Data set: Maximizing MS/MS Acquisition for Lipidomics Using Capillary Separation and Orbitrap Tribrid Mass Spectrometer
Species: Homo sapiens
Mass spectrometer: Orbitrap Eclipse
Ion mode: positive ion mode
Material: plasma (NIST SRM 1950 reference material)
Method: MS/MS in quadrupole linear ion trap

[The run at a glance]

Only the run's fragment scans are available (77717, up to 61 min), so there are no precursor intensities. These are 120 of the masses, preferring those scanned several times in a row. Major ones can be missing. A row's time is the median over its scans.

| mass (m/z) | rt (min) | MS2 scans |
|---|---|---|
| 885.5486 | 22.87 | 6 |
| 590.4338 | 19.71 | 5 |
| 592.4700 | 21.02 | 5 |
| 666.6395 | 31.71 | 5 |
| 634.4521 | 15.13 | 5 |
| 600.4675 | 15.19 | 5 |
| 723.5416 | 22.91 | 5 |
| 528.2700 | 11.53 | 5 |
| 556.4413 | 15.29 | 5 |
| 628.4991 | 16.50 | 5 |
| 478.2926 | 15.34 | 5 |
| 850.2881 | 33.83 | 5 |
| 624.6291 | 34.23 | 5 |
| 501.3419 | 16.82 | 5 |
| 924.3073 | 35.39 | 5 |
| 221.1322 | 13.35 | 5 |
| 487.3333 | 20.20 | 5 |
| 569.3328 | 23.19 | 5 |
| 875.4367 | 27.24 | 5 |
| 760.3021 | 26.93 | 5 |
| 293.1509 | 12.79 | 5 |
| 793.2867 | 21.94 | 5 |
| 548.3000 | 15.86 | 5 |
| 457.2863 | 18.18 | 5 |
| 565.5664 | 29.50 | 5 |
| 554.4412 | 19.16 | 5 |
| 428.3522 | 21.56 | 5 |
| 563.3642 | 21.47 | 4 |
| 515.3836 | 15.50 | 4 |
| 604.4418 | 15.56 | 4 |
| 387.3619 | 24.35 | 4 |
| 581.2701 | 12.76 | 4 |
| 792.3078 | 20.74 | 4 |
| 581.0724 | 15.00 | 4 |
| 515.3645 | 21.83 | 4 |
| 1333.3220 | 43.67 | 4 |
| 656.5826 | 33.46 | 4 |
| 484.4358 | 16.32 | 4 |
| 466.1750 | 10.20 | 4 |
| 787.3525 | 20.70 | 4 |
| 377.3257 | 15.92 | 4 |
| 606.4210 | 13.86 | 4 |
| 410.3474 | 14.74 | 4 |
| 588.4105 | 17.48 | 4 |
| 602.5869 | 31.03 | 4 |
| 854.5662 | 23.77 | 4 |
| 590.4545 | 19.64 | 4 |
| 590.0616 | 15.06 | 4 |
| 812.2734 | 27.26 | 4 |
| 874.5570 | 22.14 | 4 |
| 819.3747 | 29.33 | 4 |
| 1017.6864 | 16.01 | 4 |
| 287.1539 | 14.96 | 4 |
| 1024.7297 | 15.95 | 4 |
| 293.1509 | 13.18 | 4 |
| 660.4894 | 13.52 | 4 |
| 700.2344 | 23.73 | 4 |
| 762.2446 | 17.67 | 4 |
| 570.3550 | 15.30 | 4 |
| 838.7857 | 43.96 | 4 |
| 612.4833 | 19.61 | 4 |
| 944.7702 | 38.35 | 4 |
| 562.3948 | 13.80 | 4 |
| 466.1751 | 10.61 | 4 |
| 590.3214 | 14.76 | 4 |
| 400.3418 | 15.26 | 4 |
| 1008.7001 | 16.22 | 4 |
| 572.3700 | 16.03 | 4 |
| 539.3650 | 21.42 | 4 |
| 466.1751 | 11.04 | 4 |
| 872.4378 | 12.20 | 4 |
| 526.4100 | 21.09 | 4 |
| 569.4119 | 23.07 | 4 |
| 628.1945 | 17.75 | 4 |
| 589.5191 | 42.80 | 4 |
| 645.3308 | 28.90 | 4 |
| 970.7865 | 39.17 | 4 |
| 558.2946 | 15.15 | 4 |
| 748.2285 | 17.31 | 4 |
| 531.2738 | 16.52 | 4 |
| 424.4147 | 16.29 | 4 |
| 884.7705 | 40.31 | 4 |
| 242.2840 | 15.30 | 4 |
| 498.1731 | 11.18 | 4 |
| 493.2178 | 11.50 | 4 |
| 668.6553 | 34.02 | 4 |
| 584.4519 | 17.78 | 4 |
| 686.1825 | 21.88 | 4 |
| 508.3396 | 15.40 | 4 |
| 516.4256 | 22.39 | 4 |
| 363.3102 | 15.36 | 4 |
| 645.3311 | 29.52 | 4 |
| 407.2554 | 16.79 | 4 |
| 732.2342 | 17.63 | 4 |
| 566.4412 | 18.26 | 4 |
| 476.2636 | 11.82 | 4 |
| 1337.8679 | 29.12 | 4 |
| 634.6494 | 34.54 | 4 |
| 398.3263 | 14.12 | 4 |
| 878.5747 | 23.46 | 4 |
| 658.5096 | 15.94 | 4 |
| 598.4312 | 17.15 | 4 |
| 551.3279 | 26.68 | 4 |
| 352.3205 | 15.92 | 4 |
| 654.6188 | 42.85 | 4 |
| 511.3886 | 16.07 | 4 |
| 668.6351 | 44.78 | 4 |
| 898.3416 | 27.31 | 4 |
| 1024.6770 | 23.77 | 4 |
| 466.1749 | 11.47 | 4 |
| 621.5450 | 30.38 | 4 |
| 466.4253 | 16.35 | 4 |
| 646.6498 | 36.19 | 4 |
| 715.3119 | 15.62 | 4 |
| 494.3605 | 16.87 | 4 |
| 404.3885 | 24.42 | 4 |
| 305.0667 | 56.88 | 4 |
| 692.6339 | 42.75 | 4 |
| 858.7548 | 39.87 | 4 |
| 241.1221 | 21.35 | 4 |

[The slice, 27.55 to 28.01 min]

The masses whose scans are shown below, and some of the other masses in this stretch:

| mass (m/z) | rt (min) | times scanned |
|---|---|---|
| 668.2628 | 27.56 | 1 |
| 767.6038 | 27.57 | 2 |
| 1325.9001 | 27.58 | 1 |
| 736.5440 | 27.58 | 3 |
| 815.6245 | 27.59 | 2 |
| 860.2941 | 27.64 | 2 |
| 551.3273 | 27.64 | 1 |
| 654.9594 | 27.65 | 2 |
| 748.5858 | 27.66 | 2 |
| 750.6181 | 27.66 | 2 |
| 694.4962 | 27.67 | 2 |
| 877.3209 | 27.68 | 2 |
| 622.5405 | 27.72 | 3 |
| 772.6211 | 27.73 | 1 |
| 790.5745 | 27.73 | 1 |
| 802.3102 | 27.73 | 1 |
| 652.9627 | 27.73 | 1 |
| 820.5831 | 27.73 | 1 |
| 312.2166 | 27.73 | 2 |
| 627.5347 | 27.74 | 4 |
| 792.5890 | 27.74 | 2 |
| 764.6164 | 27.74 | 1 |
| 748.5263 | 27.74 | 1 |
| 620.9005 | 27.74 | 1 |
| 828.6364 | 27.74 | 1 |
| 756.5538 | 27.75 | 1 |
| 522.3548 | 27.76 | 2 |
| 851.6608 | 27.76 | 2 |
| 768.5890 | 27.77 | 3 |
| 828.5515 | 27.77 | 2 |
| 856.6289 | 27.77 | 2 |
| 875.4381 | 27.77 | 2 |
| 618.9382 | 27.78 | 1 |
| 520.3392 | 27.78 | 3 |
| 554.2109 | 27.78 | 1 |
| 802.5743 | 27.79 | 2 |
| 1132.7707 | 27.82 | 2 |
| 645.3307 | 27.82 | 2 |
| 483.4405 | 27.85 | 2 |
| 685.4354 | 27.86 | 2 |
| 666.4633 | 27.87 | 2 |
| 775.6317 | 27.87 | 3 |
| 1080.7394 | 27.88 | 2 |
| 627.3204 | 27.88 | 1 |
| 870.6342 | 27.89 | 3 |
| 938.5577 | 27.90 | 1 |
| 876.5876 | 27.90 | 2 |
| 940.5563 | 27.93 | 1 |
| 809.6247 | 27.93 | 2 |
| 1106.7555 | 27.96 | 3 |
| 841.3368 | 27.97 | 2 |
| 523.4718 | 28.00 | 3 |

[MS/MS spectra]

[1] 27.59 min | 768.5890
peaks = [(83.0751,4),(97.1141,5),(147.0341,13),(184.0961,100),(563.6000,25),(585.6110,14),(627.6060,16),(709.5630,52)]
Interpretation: Best ion formula, uncertain: C44H83NO7P+. Likely class: Glycerophospholipids. This scan alone may not settle the call.
Assigned peaks: m/z 184.0961 C9H14NO3+; m/z 627.6060 C43H79O2+

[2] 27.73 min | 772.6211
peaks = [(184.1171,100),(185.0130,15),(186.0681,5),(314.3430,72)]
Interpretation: Best ion formula, uncertain: C44H87NO7P+. Some main peaks are unassigned, so the spectrum may be mixed.

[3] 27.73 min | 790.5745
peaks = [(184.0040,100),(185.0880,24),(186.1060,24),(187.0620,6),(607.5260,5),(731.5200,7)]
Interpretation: Tentatively the lipid PC O-36:4 (C44H82NO7P, [M+Na]+). This ion alone may not settle the call.

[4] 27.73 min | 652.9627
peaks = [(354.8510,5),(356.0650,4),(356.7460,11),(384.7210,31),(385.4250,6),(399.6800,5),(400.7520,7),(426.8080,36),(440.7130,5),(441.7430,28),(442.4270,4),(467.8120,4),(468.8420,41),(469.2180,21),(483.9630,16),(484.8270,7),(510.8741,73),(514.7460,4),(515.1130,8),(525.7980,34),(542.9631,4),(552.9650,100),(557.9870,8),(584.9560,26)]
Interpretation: Likely inorganic or metal-containing ion.

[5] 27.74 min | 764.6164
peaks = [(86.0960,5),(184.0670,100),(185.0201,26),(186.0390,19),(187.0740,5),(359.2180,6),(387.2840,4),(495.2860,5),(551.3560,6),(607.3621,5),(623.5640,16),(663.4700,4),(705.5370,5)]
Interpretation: Best ion formula, uncertain: C42H87NO8P+. Some main peaks are unassigned, so the spectrum may be mixed.

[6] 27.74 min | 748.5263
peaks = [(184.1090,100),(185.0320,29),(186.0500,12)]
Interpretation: Best ion formula, uncertain: C43H75NO7P+. This scan alone may not settle the call.
Assigned peaks: m/z 184.1090 C6H19NO3P+

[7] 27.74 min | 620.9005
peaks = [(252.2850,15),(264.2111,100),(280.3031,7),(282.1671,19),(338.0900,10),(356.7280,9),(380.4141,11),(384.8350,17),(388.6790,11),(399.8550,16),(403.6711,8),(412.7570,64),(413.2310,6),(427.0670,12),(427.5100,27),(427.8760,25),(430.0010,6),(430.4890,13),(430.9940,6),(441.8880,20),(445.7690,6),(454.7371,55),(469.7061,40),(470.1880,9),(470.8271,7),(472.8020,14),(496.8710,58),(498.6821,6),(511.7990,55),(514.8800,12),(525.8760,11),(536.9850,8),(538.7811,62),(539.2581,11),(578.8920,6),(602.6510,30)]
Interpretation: Likely inorganic or metal-containing ion.

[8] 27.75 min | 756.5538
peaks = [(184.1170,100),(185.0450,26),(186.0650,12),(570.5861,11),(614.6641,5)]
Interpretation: Ion formula C42H79NO8P+; adduct and structure open. This scan alone may not settle the call. Some main peaks are unassigned, so the spectrum may be mixed.

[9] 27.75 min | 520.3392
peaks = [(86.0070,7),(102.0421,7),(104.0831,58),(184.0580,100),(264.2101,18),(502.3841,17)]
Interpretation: Ion formula C26H51NO7P+; adduct and structure open. This scan alone may not settle the call.

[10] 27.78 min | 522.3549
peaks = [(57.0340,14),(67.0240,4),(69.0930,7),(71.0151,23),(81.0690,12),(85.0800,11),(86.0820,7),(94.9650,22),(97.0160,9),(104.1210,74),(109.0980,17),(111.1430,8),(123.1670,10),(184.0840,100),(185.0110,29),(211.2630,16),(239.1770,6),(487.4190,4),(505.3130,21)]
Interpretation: Best ion formula, uncertain: C26H53NO7P+. Some main peaks are unassigned, so the spectrum may be mixed.

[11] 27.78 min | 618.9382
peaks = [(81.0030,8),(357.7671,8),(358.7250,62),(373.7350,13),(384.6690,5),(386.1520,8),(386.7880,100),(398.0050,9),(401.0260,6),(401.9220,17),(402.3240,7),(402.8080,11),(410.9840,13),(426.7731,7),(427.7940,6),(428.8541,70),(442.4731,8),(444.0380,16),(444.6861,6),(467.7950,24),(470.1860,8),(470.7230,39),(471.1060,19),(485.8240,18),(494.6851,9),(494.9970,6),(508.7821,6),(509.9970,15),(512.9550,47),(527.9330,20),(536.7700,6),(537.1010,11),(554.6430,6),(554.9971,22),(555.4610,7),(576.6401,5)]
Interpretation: Likely inorganic or metal-containing ion.

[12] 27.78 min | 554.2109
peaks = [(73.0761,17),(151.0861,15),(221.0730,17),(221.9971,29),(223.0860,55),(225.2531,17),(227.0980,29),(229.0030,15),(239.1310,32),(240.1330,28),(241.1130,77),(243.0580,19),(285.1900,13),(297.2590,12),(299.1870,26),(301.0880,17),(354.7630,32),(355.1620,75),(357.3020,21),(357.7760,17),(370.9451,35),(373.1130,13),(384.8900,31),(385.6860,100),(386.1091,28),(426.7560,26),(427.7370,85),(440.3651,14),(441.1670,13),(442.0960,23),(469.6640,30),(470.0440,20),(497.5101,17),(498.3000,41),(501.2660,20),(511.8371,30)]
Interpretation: Unknown.

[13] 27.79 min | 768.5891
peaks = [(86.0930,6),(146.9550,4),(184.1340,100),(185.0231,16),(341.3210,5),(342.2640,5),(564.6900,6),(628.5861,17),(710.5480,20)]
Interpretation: Best ion formula, uncertain: C44H83NO7P+. This scan alone may not settle the call.

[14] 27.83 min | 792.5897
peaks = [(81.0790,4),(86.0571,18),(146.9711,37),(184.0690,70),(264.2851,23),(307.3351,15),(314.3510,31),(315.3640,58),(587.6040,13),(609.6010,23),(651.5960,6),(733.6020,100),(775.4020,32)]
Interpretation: Best ion formula, uncertain: C46H83NO7P+.

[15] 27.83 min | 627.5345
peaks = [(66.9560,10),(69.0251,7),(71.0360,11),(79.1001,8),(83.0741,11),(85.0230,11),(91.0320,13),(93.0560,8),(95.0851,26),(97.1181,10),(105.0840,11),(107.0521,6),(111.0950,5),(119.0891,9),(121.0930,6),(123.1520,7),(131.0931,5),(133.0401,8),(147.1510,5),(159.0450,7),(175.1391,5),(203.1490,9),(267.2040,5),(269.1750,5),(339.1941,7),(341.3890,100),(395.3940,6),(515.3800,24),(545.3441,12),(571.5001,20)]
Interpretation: Best ion formula, uncertain: C41H71O4+. Some main peaks are unassigned, so the spectrum may be mixed.

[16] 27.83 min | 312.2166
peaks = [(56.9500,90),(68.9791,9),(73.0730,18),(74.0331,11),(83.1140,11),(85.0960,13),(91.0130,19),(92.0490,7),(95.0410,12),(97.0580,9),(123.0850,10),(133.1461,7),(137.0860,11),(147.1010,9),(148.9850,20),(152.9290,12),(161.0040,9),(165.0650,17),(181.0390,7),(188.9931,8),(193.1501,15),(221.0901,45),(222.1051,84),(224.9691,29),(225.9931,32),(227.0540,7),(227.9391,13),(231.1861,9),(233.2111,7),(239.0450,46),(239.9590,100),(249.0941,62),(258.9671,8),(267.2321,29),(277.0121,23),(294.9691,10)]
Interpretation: No annotation.

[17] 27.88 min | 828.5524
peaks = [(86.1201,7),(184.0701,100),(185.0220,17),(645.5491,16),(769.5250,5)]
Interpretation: Best ion formula, uncertain: C48H79NO8P+.

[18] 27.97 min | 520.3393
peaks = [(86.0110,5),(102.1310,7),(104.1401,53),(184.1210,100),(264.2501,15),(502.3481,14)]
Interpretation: Ion formula C26H51NO7P+; adduct and structure open. This scan alone may not settle the call. Some main peaks are unassigned, so the spectrum may be mixed.

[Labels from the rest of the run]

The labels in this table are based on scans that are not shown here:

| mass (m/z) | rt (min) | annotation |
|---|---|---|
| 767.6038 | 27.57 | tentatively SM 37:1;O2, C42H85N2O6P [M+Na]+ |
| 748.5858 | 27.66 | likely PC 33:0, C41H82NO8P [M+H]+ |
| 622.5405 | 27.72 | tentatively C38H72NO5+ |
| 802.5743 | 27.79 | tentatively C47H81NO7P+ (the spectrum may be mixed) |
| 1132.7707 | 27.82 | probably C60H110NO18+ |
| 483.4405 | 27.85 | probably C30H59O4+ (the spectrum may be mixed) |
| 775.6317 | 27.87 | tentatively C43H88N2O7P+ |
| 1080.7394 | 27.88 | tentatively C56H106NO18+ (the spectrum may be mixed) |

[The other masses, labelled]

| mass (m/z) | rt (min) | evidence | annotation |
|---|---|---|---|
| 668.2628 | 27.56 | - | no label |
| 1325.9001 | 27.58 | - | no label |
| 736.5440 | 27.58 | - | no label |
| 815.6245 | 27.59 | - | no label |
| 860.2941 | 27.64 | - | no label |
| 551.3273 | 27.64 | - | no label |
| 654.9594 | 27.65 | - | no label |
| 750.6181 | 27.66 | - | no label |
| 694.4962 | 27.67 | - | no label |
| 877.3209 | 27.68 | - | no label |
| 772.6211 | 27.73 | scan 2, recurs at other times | tentatively C44H87NO7P+ (the spectrum may be mixed) (perhaps background, or a peak's tail) |
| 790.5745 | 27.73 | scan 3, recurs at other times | tentatively PC O-36:4, C44H82NO7P [M+Na]+ (perhaps background, or a peak's tail) |
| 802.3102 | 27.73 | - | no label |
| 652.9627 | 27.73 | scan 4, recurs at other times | probably an inorganic or metal-containing ion (perhaps background, or a peak's tail) |
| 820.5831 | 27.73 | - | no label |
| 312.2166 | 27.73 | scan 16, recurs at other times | no label (perhaps background, or a peak's tail) |
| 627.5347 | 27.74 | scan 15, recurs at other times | tentatively C41H71O4+ (the spectrum may be mixed) (perhaps background, or a peak's tail) |
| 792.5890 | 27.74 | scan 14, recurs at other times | tentatively C46H83NO7P+ (perhaps background, or a peak's tail) |
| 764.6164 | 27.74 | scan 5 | tentatively C42H87NO8P+ (the spectrum may be mixed) |
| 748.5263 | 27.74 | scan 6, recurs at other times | tentatively C43H75NO7P+ (perhaps background, or a peak's tail) |
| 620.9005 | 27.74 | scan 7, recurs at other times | probably an inorganic or metal-containing ion (perhaps background, or a peak's tail) |
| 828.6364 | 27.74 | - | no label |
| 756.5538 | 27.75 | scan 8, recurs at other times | probably C42H79NO8P+ (the spectrum may be mixed) (perhaps background, or a peak's tail) |
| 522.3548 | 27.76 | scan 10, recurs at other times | tentatively C26H53NO7P+ (the spectrum may be mixed) (perhaps background, or a peak's tail) |
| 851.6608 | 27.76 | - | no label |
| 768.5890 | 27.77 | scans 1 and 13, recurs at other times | tentatively C44H83NO7P+ (perhaps background, or a peak's tail) |
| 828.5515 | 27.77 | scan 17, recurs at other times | tentatively C48H79NO8P+ (perhaps background, or a peak's tail) |
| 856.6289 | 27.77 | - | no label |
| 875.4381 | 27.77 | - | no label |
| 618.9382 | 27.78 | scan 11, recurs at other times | probably an inorganic or metal-containing ion (perhaps background, or a peak's tail) |
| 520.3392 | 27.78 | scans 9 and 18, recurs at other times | probably C26H51NO7P+ (perhaps background, or a peak's tail) |
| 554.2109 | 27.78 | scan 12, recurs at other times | no label (perhaps background, or a peak's tail) |
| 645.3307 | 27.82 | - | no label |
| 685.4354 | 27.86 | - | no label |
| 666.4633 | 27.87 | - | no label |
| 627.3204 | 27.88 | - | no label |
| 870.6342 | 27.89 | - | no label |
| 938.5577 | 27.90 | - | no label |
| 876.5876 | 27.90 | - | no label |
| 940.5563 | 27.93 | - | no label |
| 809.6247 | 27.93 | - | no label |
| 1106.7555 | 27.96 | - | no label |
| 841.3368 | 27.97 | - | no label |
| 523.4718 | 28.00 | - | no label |